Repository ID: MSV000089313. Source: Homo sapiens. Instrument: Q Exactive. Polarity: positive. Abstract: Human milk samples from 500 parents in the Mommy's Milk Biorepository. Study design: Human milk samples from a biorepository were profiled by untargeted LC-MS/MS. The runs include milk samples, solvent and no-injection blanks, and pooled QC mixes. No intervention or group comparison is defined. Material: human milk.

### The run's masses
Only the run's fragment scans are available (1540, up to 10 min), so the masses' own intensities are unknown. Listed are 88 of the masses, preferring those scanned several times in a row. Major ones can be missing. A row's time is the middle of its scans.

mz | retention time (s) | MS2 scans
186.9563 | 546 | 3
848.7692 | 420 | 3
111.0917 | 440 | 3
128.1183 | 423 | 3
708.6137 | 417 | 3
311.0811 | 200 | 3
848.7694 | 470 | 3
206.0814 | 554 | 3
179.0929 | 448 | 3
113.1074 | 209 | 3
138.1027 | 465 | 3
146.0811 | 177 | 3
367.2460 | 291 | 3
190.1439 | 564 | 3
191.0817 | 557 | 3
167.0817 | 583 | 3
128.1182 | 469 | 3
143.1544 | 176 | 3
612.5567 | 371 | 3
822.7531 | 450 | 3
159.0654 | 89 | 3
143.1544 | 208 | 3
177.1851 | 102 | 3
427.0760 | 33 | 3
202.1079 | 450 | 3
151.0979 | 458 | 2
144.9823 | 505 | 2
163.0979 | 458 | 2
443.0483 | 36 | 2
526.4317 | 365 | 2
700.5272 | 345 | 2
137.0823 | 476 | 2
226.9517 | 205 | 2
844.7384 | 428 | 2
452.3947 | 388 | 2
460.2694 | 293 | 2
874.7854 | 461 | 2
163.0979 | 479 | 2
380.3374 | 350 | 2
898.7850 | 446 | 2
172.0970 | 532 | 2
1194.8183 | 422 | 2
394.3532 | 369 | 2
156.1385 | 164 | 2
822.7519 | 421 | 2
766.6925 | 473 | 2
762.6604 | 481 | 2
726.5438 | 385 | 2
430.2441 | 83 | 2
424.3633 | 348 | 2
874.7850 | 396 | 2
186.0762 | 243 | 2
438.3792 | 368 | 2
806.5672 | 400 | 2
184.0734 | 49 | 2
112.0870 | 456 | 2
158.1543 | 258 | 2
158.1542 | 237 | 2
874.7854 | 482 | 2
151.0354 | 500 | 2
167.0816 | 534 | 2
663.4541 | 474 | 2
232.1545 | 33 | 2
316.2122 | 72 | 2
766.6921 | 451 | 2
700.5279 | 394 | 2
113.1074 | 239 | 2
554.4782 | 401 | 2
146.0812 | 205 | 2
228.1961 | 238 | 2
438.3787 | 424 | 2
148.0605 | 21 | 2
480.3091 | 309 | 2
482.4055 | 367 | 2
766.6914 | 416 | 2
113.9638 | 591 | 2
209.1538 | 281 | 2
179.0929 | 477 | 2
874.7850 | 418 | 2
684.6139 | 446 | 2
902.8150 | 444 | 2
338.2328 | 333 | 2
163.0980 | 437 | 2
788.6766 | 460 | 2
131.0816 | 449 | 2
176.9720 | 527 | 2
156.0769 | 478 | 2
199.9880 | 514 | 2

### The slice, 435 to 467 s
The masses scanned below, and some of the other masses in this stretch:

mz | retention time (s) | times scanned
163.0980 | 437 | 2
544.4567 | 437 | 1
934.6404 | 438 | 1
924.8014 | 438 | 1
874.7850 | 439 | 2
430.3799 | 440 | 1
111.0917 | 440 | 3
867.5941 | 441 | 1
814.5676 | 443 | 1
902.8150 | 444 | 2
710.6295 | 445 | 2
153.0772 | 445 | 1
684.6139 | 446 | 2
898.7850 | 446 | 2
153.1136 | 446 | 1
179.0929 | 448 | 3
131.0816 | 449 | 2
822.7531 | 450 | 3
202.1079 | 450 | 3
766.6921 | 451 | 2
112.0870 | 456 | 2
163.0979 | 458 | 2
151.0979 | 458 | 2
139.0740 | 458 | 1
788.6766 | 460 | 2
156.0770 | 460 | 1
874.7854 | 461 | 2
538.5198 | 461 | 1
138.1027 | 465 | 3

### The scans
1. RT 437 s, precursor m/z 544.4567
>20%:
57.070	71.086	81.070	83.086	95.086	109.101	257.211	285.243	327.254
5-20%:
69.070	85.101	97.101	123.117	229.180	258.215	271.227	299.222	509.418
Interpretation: Best ion formula, uncertain: C31H62NO6+.
Assigned peaks:
327.254 C19H35O4+
299.222 C17H31O4+
285.243 C17H33O3+
271.227 C16H31O3+
257.211 C15H29O3+
229.180 C13H25O3+
123.117 C9H15+
109.101 C8H13+
97.101 C7H13+
95.086 C7H11+
85.101 C6H13+
83.086 C6H11+
81.070 C6H9+
71.086 C5H11+
69.070 C5H9+
57.070 C4H9+

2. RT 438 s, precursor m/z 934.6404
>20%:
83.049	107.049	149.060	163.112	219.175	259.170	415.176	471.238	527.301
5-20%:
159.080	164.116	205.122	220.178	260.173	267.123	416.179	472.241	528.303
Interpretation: [M+NH4]+ of C56H84O10; best candidate, uncertain: CC(C)(C)c1cc(CCC(=O)OCC(CO)(COC(=O)CCc2cc(C(C)(C)C)c(O)c(C(C)(C)C)c2)COC(=O)CCc2cc(C(C)(C)C)c(O)c(C(C)(C)C)c2)cc(C(C)(C)C)c1O. Likely class: Benzene and substituted derivatives.
Assigned peaks:
527.301 C31H43O7+
471.238 C27H35O7+
415.176 C23H27O7+
267.123 C14H19O5+
259.170 C17H23O2+
219.175 C15H23O+
205.122 C13H17O2+
163.112 C11H15O+
159.080 C11H11O+
149.060 C9H9O2+
107.049 C7H7O+
83.049 C5H7O+
Chance of each structure for C56H84O10 [M+NH4]+:
CC(C)(C)c1cc(CCC(=O)OCC(CO)(COC(=O)CCc2cc(C(C)(C)C)c(O)c(C(C)(C)C)c2)COC(=O)CCc2cc(C(C)(C)C)c(O)c(C(C)(C)C)c2)cc(C(C)(C)C)c1O 0.68
not listed 0.32

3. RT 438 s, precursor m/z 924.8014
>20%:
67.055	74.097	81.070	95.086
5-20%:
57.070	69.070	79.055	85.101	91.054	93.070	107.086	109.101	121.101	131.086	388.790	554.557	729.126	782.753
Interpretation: Ion formula C59H106NO6+; adduct and structure open. Likely class: Glycerolipids.
Assigned peaks:
782.753 C56H96N+
131.086 C10H11+
121.101 C9H13+
109.101 C8H13+
107.086 C8H11+
95.086 C7H11+
93.070 C7H9+
91.054 C7H7+
85.101 C6H13+
81.070 C6H9+
79.055 C6H7+
69.070 C5H9+
67.055 C5H7+
57.070 C4H9+

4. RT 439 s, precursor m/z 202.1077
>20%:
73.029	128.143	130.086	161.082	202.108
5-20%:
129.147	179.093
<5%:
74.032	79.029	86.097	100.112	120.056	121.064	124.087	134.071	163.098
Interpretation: Ion formula C9H16NO4+; adduct and structure open.

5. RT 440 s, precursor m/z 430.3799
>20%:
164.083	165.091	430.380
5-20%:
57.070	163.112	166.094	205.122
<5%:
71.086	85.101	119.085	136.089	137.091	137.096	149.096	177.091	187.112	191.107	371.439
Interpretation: Fragments with one fitting formula: 165.091 C10H13O2+, 163.112 C11H15O+, 57.070 C4H9+. No confident formula. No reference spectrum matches.

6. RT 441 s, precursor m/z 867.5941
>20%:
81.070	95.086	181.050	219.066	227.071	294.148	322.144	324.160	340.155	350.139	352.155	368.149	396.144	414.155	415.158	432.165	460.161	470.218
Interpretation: Fragments with one fitting formula: 95.086 C7H11+, 81.070 C6H9+. No confident formula. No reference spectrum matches.

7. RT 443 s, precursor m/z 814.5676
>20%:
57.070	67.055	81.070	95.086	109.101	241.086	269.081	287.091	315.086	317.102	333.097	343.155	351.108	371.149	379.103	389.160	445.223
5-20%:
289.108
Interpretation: Fragments with one fitting formula: 109.101 C8H13+, 95.086 C7H11+, 81.070 C6H9+, 67.055 C5H7+, 57.070 C4H9+. No confident formula. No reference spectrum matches.

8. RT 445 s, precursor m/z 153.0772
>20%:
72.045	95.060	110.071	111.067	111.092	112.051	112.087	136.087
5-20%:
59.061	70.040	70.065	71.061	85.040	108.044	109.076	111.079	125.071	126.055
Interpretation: Best ion formula, uncertain: C6H9N4O+.
Assigned peaks:
112.051 C4H6N3O+ (C2H3N lost)
111.067 C4H7N4+ (C2H2O lost)
110.071 C5H8N3+ (HNCO lost)
95.060 C5H7N2+ (CH2N2O lost)
85.040 C3H5N2O+ (C3H4N2 lost)
72.045 C3H6NO+ (C3H3N3 lost)
71.061 C3H7N2+ (C3H2N2O lost)
70.065 C4H8N+ (C2HN3O lost)
59.061 C2H7N2+ (C4H2N2O lost)

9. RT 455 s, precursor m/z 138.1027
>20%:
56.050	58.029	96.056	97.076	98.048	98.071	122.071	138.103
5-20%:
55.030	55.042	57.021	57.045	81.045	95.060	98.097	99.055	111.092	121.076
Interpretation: Likely formula C7H11N3 ([M+H]+, ion C7H12N3+).
Assigned peaks:
138.103 C7H12N3+ precursor
122.071 C6H8N3+ (CH4 lost)
121.076 C7H9N2+ (NH3 lost)
111.092 C6H11N2+ (HCN lost)
98.097 C6H12N+ (CN2 lost)
98.071 C4H8N3+ (C3H4 lost)
97.076 C5H9N2+ (C2H3N lost)
96.056 C4H6N3+ (C3H6 lost)
95.060 C5H7N2+ (C2H5N lost)
81.045 C4H5N2+ (C3H7N lost)
57.045 C2H5N2+ (C5H7N lost)
56.050 C3H6N+ (C4H6N2 lost)
55.030 C2H3N2+ (C5H9N lost)

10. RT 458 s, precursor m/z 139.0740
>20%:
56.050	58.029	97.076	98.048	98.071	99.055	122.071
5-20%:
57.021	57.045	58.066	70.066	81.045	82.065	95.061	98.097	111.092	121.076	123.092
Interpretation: Fragments with one fitting formula: 122.071 C6H8N3+, 99.055 C4H7N2O+, 98.071 C4H8N3+, 97.076 C5H9N2+, 95.061 C5H7N2+, 82.065 C5H8N+, 81.045 C4H5N2+, 70.066 C4H8N+, 58.066 C3H8N+. No confident formula. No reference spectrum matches.

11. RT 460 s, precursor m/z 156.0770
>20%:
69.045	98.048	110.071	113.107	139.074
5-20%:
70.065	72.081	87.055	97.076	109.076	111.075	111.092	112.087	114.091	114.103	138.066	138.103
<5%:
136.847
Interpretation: [M+H]+ of C6H9N3O2, probably histidine, NC(Cc1c[nH]cn1)C(=O)O.
Assigned peaks:
139.074 C6H9N3O+•
138.066 C6H8N3O+ (H2O lost)
112.087 C5H10N3+ (CO2 lost)
110.071 C5H8N3+ histidine immonium
97.076 C5H9N2+ (CHNO2 lost)
87.055 C3H7N2O+ (C3H3NO lost)
72.081 C4H10N+ (C2N2O2 lost)
70.065 C4H8N+ (C2H2N2O2 lost)
69.045 C3H5N2+ (C3H5NO2 lost)
Chance of each structure for C6H9N3O2 [M+H]+:
histidine, NC(Cc1c[nH]cn1)C(=O)O 0.76
not listed 0.24

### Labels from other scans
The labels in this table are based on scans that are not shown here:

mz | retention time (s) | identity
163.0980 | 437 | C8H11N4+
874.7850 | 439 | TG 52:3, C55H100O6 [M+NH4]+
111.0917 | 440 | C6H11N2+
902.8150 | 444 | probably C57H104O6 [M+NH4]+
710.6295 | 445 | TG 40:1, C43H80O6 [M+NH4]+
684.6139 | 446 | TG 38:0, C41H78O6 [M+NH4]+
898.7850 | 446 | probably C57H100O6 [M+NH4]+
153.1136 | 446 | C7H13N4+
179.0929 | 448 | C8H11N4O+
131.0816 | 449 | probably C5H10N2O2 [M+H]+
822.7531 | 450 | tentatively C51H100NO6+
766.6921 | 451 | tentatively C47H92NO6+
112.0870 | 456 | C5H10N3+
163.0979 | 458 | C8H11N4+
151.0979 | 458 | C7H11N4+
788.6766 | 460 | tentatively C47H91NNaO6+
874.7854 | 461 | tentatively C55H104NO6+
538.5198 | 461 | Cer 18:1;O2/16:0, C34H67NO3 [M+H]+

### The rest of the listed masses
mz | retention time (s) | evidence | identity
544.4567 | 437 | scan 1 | tentatively C31H62NO6+
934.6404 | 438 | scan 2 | tentatively CC(C)(C)c1cc(CCC(=O)OCC(CO)(COC(=O)CCc2cc(C(C)(C)C)c(O)c(C(C)(C)C)c2)COC(=O)CCc2cc(C(C)(C)C)c(O)c(C(C)(C)C)c2)cc(C(C)(C)C)c1O, C56H84O10 [M+NH4]+, usually a lab contaminant
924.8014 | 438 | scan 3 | C59H106NO6+
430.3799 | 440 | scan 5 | unassigned
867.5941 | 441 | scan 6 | unassigned
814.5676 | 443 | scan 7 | unassigned
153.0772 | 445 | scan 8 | tentatively C6H9N4O+
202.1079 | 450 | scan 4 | probably C9H16NO4+
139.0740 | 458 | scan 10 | unassigned
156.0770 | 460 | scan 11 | likely histidine, C6H9N3O2 [M+H]+
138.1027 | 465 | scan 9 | probably C7H11N3 [M+H]+